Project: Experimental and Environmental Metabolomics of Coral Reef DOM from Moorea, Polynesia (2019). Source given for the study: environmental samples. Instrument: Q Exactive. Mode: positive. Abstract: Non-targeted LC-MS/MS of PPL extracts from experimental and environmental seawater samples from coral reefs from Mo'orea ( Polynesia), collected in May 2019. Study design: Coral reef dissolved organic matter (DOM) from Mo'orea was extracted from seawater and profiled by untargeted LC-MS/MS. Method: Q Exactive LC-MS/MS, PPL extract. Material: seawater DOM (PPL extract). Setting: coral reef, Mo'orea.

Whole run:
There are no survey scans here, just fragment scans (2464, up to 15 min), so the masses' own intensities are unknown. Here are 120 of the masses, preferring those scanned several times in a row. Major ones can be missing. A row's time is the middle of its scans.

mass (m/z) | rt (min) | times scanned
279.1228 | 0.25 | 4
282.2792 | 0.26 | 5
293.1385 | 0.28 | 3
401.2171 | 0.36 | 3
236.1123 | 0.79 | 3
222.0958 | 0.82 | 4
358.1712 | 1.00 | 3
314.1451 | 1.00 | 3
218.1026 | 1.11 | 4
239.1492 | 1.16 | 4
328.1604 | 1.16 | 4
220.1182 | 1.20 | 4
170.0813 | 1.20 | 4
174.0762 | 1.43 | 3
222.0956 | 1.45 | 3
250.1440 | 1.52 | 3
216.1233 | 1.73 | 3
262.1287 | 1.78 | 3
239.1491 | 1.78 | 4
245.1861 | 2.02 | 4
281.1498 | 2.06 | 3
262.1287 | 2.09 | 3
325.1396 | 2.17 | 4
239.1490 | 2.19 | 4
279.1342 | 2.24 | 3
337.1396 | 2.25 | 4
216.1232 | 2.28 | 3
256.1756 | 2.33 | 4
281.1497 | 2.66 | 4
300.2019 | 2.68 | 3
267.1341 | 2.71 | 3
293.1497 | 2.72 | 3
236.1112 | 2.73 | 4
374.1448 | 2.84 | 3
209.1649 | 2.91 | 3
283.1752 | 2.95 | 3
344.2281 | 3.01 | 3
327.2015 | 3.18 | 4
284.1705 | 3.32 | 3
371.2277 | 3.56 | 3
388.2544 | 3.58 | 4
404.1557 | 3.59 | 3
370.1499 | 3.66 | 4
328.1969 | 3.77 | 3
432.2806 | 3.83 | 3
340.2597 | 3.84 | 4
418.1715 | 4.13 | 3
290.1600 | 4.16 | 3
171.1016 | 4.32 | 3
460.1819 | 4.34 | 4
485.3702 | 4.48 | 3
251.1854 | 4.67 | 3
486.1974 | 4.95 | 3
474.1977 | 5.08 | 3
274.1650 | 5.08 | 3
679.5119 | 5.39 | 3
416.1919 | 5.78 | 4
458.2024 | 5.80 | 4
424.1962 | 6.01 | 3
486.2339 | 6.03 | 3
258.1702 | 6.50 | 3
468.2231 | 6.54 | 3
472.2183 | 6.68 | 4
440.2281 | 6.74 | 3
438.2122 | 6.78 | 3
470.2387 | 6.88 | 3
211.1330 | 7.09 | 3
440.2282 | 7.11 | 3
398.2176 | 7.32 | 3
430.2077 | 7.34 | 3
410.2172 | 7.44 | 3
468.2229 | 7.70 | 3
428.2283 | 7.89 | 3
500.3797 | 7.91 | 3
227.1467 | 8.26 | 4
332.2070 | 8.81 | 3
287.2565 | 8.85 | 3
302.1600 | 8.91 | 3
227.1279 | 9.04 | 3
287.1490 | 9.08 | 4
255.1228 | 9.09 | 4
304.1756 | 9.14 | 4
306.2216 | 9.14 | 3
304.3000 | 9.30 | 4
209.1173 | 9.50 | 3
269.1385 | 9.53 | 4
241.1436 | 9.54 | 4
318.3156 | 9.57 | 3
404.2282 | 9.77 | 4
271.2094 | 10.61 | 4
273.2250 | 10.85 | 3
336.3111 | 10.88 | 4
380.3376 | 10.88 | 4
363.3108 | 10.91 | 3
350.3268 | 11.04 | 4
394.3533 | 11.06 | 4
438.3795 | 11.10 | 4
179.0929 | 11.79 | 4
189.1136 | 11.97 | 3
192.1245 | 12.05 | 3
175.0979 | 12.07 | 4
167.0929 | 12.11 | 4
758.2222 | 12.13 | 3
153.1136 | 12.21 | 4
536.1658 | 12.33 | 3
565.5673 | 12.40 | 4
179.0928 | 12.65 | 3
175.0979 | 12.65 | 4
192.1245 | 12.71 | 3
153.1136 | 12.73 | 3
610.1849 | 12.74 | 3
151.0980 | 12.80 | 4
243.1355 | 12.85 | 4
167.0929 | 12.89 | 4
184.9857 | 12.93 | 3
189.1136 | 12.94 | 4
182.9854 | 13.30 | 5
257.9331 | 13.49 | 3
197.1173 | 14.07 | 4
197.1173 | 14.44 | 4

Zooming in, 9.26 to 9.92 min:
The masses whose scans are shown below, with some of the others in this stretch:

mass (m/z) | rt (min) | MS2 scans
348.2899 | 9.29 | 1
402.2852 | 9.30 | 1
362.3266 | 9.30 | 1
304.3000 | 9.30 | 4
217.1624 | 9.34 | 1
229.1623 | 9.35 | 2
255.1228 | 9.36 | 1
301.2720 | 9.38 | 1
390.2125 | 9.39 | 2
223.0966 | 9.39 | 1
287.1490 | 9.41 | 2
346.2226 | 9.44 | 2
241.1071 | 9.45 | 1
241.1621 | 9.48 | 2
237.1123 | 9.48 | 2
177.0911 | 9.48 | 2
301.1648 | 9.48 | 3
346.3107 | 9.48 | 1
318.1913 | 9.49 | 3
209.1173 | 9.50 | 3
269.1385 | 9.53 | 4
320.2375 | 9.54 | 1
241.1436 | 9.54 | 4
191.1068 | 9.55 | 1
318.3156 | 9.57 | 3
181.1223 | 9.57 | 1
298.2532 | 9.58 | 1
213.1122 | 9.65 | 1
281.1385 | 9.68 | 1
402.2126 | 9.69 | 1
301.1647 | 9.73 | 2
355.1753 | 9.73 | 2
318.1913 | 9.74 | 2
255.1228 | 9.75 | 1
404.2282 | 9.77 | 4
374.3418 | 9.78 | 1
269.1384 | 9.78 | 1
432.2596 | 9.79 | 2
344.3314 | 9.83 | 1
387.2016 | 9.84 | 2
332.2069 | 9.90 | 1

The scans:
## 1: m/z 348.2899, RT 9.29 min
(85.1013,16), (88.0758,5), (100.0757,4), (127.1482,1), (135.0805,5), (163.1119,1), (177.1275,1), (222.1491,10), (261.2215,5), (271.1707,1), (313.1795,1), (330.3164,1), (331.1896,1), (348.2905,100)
The ion is C22H38NO2+. Class: Benzene and substituted derivatives.
Fragment ions: 85.1013 = C6H13+; 88.0758 = C4H10NO+; 100.0757 = C5H10NO+; 127.1482 = C9H19+; 135.0805 = C9H11O+; 163.1119 = C11H15O+; 177.1275 = C12H17O+; 222.1491 = C13H20NO2+; 261.2215 = C18H29O+ loss of C4H9NO; 348.2905 = C22H38NO2+ precursor

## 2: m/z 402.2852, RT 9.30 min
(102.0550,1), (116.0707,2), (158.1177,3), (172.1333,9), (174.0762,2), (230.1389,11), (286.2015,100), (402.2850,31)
Best ion formula, uncertain: C21H40NO6+.
Fragment ions: 172.1333 = C9H18NO2+; 230.1389 = C11H20NO4+; 286.2015 = C15H28NO4+; 402.2850 = C21H40NO6+ precursor

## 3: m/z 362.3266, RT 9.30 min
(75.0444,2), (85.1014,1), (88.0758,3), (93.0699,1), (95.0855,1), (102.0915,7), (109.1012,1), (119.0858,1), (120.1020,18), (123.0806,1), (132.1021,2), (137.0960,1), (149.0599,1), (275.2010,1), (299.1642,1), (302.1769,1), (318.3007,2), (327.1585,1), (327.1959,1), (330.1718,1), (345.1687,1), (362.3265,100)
C20H44NO4+; most likely C20H44NO4 as [M]+. No structure assigned.
Fragment ions: 75.0444 = C3H7O2+; 85.1014 = C6H13+; 88.0758 = C4H10NO+; 102.0915 = C5H12NO+; 109.1012 = C8H13+; 119.0858 = C9H11+; 120.1020 = C5H14NO2+; 123.0806 = C8H11O+; 132.1021 = C6H14NO2+; 137.0960 = C9H13O+; 318.3007 = C18H40NO3+ loss of C2H4O; 362.3265 = C20H44NO4+ precursor

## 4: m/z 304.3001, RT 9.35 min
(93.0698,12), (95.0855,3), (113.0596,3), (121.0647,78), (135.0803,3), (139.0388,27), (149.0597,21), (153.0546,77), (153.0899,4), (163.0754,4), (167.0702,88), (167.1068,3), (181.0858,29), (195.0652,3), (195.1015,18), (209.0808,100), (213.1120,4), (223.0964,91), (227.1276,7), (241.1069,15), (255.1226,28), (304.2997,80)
Small ions: 93.0698 C7H9+. No formula scored well. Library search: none.

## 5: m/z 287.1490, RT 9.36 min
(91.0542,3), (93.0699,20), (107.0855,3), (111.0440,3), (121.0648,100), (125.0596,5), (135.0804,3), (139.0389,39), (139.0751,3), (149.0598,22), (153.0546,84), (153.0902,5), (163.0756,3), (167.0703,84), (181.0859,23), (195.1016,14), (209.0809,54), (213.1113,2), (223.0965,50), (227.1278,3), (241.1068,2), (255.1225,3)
C14H23O6+; most likely C14H22O6 as [M+H]+. No structure assigned.
Fragment ions: 93.0699 = C7H9+; 121.0648 = C8H9O+; 125.0596 = C7H9O2+; 139.0389 = C7H7O3+; 149.0598 = C9H9O2+; 153.0546 = C8H9O3+; 167.0703 = C9H11O3+; 181.0859 = C10H13O3+; 195.1016 = C11H15O3+ loss of C3H8O3; 209.0809 = C11H13O4+; 223.0965 = C12H15O4+

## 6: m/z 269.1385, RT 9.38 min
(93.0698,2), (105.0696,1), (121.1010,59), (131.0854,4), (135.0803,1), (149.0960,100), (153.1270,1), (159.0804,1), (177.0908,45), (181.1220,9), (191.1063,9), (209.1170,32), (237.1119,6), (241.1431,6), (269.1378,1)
The ion is C14H21O5+.
Fragment ions: 121.1010 = C9H13+; 149.0960 = C10H13O+; 177.0908 = C11H13O2+ loss of C3H8O3; 181.1220 = C11H17O2+ loss of C3H4O3; 191.1063 = C12H15O2+ loss of C2H6O3; 209.1170 = C12H17O3+ loss of C2H4O2; 237.1119 = C13H17O4+ loss of CH4O; 241.1431 = C13H21O4+ loss of CO; 269.1378 = C14H21O5+ precursor

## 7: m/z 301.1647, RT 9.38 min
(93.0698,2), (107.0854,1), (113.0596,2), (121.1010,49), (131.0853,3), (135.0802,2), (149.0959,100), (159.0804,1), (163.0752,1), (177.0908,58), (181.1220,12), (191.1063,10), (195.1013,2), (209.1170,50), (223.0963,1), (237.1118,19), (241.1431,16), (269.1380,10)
C15H25O6+; most likely C15H24O6 as [M+H]+. No structure assigned.
Fragment ions: 121.1010 = C9H13+; 149.0959 = C10H13O+; 181.1220 = C11H17O2+; 191.1063 = C12H15O2+; 209.1170 = C12H17O3+ loss of C3H8O3; 237.1118 = C13H17O4+; 241.1431 = C13H21O4+ loss of C2H4O2; 269.1380 = C14H21O5+ loss of CH4O

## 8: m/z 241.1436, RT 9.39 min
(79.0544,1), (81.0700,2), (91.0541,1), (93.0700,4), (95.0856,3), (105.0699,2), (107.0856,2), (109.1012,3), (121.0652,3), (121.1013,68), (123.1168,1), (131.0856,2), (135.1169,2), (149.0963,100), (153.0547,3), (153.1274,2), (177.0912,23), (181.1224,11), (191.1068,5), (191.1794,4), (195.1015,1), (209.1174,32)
The ion is C13H21O4+.
Fragment ions: 93.0700 = C7H9+; 121.1013 = C9H13+; 149.0963 = C10H13O+ loss of C3H8O3; 177.0912 = C11H13O2+; 181.1224 = C11H17O2+ loss of C2H4O2; 191.1068 = C12H15O2+; 209.1174 = C12H17O3+ loss of CH4O

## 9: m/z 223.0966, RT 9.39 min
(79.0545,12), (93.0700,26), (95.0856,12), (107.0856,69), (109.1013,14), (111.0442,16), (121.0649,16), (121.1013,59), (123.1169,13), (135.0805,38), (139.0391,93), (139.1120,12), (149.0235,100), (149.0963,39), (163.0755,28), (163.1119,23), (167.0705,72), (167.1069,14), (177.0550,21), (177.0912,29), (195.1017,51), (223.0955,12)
The ion is C12H15O4+.
Fragment ions: 79.0545 = C6H7+; 93.0700 = C7H9+; 95.0856 = C7H11+; 107.0856 = C8H11+; 109.1013 = C8H13+; 111.0442 = C6H7O2+; 121.0649 = C8H9O+; 121.1013 = C9H13+; 123.1169 = C9H15+ loss of C3O4; 135.0805 = C9H11O+ loss of C3H4O3; 139.0391 = C7H7O3+ loss of C5H8O; 139.1120 = C9H15O+ loss of C3O3; 149.0235 = C8H5O3+ loss of C4H10O; 149.0963 = C10H13O+ loss of C2H2O3; 163.0755 = C10H11O2+ loss of C2H4O2; 167.0705 = C9H11O3+ loss of C3H4O; 167.1069 = C10H15O2+ loss of C2O2; 177.0550 = C10H9O3+ loss of C2H6O; 177.0912 = C11H13O2+ loss of CH2O2; 195.1017 = C11H15O3+ loss of CO; 223.0955 = C12H15O4+ precursor

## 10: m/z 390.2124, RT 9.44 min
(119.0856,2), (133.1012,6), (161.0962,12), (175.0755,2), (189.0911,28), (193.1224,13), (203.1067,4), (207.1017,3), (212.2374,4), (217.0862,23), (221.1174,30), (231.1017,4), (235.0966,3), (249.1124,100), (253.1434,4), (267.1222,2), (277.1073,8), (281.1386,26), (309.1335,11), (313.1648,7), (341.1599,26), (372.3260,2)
Best ion formula, uncertain: C18H32NO8+. Much of the strong signal is not assigned to this ion.

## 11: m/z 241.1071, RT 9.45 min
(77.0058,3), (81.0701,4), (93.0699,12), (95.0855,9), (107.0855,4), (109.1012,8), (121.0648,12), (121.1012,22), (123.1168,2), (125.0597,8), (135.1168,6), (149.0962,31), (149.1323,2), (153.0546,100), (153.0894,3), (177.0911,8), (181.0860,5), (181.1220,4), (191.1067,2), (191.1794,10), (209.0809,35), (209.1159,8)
C12H17O5+; most likely C12H16O5 as [M+H]+. No structure assigned.
Fragment ions: 81.0701 = C6H9+; 93.0699 = C7H9+; 95.0855 = C7H11+; 109.1012 = C8H13+; 121.0648 = C8H9O+; 121.1012 = C9H13+; 125.0597 = C7H9O2+; 135.1168 = C10H15+; 149.0962 = C10H13O+ loss of C2H4O4; 153.0546 = C8H9O3+ loss of C4H8O2; 177.0911 = C11H13O2+ loss of CH2O2 + H2O; 181.0860 = C10H13O3+ loss of C2H4O2; 209.0809 = C11H13O4+ loss of CH4O

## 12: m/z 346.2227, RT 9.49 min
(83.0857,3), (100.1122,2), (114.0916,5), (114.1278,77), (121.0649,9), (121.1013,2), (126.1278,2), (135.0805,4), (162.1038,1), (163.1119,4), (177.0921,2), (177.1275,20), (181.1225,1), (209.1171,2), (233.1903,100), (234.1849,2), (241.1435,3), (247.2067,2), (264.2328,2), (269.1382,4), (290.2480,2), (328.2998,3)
Best ion formula, uncertain: C17H32NO6+. This scan alone may not settle the call.
Fragment ions: 114.0916 = C6H12NO+; 114.1278 = C7H16N+; 121.0649 = C8H9O+; 177.1275 = C12H17O+; 233.1903 = C16H25O+

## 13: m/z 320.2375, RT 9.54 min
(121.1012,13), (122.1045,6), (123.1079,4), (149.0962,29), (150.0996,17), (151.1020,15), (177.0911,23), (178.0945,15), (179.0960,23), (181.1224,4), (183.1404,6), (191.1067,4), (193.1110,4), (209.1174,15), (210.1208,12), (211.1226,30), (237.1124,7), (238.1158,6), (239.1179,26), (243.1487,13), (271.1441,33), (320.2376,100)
Small ions: 121.1012 C9H13+. No formula scored well. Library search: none.

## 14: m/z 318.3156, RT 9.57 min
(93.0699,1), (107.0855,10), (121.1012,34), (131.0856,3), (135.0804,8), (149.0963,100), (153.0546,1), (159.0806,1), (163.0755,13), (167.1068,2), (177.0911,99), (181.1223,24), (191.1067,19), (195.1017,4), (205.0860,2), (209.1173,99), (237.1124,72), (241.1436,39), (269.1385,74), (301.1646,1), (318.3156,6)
Small ions: 121.1012 C9H13+, 107.0855 C8H11+. No formula scored well. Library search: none.

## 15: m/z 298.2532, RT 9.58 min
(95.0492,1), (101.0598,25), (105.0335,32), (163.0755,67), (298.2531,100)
Best ion formula, uncertain: C21H32N+. May be an in-source fragment. Much of the strong signal is not assigned to this ion.

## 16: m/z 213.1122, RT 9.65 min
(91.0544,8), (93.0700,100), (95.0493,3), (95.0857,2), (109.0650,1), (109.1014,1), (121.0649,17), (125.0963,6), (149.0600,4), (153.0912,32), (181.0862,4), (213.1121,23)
The ion is C11H17O4+.
Fragment ions: 91.0544 = C7H7+; 93.0700 = C7H9+; 121.0649 = C8H9O+ loss of C3H8O3; 125.0963 = C8H13O+ loss of C3H4O3; 153.0912 = C9H13O2+ loss of C2H4O2; 213.1121 = C11H17O4+ precursor

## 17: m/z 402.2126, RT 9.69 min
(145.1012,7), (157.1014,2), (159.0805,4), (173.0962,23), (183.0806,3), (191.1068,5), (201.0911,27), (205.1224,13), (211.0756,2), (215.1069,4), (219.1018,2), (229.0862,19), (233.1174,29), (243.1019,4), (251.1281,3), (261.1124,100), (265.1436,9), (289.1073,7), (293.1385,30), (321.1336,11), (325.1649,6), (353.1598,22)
C19H32NO8+; most likely C19H28O8 as [M+NH4]+. No structure assigned. Much of the strong signal is not assigned to this ion.

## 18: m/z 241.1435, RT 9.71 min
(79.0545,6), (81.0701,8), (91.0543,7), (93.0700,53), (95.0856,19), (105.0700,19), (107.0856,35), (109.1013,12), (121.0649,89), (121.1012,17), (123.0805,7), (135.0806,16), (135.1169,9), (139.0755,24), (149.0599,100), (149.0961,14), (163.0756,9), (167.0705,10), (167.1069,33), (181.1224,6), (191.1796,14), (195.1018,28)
Best ion formula, uncertain: C13H21O4+.
Fragment ions: 79.0545 = C6H7+; 81.0701 = C6H9+; 91.0543 = C7H7+; 93.0700 = C7H9+; 95.0856 = C7H11+; 105.0700 = C8H9+; 107.0856 = C8H11+; 109.1013 = C8H13+; 121.0649 = C8H9O+; 121.1012 = C9H13+; 123.0805 = C8H11O+; 135.0806 = C9H11O+; 135.1169 = C10H15+; 139.0755 = C8H11O2+; 149.0961 = C10H13O+ loss of C3H8O3; 163.0756 = C10H11O2+; 167.0705 = C9H11O3+ loss of C4H10O; 167.1069 = C10H15O2+ loss of C3H6O2; 181.1224 = C11H17O2+ loss of C2H4O2; 195.1018 = C11H15O3+ loss of C2H6O

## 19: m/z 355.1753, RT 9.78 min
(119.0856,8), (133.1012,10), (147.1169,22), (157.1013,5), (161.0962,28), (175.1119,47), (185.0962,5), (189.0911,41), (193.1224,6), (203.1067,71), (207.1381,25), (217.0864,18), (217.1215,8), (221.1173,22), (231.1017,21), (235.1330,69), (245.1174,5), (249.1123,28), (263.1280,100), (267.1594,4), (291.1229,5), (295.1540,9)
C18H27O7+; most likely C18H26O7 as [M+H]+. No structure assigned.
Fragment ions: 119.0856 = C9H11+; 133.1012 = C10H13+; 147.1169 = C11H15+; 157.1013 = C12H13+; 161.0962 = C11H13O+; 175.1119 = C12H15O+; 185.0962 = C13H13O+; 189.0911 = C12H13O2+; 193.1224 = C12H17O2+; 203.1067 = C13H15O2+; 207.1381 = C13H19O2+; 221.1173 = C13H17O3+; 235.1330 = C14H19O3+; 245.1174 = C15H17O3+; 249.1123 = C14H17O4+; 263.1280 = C15H19O4+ loss of C3H8O3; 267.1594 = C15H23O4+ loss of C3H4O3; 291.1229 = C16H19O5+; 295.1540 = C16H23O5+ loss of C2H4O2

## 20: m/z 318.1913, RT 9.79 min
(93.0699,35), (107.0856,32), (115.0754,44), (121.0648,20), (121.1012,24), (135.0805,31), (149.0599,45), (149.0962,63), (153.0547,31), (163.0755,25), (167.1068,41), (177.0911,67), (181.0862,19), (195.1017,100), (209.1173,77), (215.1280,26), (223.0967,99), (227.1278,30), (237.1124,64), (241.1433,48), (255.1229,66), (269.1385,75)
C15H28NO6+; most likely C15H24O6 as [M+NH4]+. No structure assigned.
Fragment ions: 93.0699 = C7H9+; 107.0856 = C8H11+; 115.0754 = C6H11O2+; 121.0648 = C8H9O+; 121.1012 = C9H13+; 135.0805 = C9H11O+; 149.0599 = C9H9O2+; 149.0962 = C10H13O+; 153.0547 = C8H9O3+; 163.0755 = C10H11O2+; 167.1068 = C10H15O2+; 209.1173 = C12H17O3+; 215.1280 = C11H19O4+; 223.0967 = C12H15O4+; 227.1278 = C12H19O4+ loss of C3H9NO2; 237.1124 = C13H17O4+; 241.1433 = C13H21O4+ loss of C2H7NO2; 255.1229 = C13H19O5+; 269.1385 = C14H21O5+

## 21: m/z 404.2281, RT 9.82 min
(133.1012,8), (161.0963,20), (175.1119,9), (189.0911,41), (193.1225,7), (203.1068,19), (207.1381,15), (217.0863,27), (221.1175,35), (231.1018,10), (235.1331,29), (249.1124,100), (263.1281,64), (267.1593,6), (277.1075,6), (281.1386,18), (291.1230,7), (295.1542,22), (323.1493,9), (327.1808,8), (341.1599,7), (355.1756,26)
C19H34NO8+; most likely C19H30O8 as [M+NH4]+. No structure assigned.

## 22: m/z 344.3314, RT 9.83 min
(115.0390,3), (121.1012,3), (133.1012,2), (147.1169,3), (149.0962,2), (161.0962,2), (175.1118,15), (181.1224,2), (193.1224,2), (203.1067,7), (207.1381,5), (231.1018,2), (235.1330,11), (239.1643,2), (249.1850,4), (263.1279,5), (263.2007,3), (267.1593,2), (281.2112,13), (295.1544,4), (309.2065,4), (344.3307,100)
Small ions: 147.1169 C11H15+, 133.1012 C10H13+, 121.1012 C9H13+, 115.0390 C5H7O3+. No formula scored well. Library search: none.

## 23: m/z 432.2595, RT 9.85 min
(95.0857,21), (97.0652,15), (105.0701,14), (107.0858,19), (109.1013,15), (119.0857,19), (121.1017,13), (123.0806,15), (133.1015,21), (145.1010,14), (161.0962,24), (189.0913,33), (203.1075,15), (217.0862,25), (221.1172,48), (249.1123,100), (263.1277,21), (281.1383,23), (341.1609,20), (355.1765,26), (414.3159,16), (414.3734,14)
C21H38NO8+; most likely C21H34O8 as [M+NH4]+. No structure assigned. This scan alone may not settle the call.
Fragment ions: 95.0857 = C7H11+; 97.0652 = C6H9O+; 105.0701 = C8H9+; 107.0858 = C8H11+; 109.1013 = C8H13+; 119.0857 = C9H11+; 121.1017 = C9H13+; 123.0806 = C8H11O+; 133.1015 = C10H13+; 145.1010 = C11H13+; 161.0962 = C11H13O+; 189.0913 = C12H13O2+; 203.1075 = C13H15O2+; 217.0862 = C13H13O3+; 221.1172 = C13H17O3+; 355.1765 = C18H27O7+

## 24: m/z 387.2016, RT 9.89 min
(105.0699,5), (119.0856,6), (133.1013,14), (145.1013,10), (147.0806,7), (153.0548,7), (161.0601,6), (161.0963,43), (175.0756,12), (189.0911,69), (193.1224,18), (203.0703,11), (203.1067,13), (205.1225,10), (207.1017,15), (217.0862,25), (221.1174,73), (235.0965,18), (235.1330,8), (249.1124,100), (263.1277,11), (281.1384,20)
Comes out with scan 21, and together they fit one molecule, C19H30O8, as [M+NH4]+ there and [M+H]+ here. That would make the ion C19H31O8+.
Fragment ions: 105.0699 = C8H9+; 119.0856 = C9H11+; 133.1013 = C10H13+; 145.1013 = C11H13+; 147.0806 = C10H11O+; 153.0548 = C8H9O3+; 161.0601 = C10H9O2+; 161.0963 = C11H13O+; 175.0756 = C11H11O2+; 189.0911 = C12H13O2+; 193.1224 = C12H17O2+; 203.0703 = C12H11O3+; 203.1067 = C13H15O2+; 205.1225 = C13H17O2+; 207.1017 = C12H15O3+; 221.1174 = C13H17O3+; 235.1330 = C14H19O3+; 281.1384 = C15H21O5+

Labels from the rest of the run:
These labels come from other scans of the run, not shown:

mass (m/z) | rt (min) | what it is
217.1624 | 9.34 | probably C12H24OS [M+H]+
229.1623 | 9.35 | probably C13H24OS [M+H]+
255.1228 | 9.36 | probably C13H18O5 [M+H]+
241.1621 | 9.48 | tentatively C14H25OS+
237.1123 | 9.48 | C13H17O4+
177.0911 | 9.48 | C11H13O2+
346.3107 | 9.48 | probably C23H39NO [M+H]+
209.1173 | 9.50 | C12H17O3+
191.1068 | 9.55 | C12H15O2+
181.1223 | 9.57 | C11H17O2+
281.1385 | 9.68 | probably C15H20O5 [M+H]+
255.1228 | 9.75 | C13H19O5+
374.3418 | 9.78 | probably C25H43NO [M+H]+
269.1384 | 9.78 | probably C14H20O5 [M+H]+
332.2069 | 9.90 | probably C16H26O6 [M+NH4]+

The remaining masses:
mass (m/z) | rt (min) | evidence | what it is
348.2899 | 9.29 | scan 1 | C22H38NO2+
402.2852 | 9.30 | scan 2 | tentatively C21H40NO6+
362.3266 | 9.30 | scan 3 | probably C20H44NO4 [M]+
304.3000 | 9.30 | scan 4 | not assigned
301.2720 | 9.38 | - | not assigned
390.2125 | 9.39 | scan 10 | tentatively C18H32NO8+ (the spectrum may be mixed)
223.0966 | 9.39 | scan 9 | C12H15O4+
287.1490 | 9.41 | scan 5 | probably C14H22O6 [M+H]+
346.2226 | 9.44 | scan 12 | tentatively C17H32NO6+
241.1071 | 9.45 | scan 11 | probably C12H16O5 [M+H]+
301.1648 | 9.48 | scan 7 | probably C15H24O6 [M+H]+
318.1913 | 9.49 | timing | probably [M+NH4]+ of the molecule that gives 301.1648 (C15H24O6)
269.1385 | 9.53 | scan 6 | C14H21O5+
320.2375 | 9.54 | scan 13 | not assigned
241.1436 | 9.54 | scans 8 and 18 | C13H21O4+
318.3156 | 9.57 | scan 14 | not assigned
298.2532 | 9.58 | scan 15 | tentatively C21H32N+ (the spectrum may be mixed)
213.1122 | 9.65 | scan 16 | C11H17O4+
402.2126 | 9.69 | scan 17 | probably C19H28O8 [M+NH4]+ (the spectrum may be mixed)
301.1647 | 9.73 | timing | probably [M+H]+ of the molecule that gives 318.1913 (C15H24O6)
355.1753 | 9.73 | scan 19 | probably C18H26O7 [M+H]+
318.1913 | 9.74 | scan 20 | probably C15H24O6 [M+NH4]+
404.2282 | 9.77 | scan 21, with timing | probably [M+NH4]+ of the molecule that gives 387.2016 (C19H30O8)
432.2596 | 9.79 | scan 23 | probably C21H34O8 [M+NH4]+
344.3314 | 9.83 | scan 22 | not assigned
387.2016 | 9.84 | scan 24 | probably C19H30O8 [M+H]+

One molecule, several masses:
- At 9.48 min, 2 masses probably come from one molecule, C15H24O6: 301.1648 [M+H]+ and 318.1913 [M+NH4]+.
- At 9.74 min, 2 masses probably come from one molecule, C15H24O6: 318.1913 [M+NH4]+ and 301.1647 [M+H]+.
- At 9.84 min, 2 masses probably come from one molecule, C19H30O8: 387.2016 [M+H]+ and 404.2282 [M+NH4]+.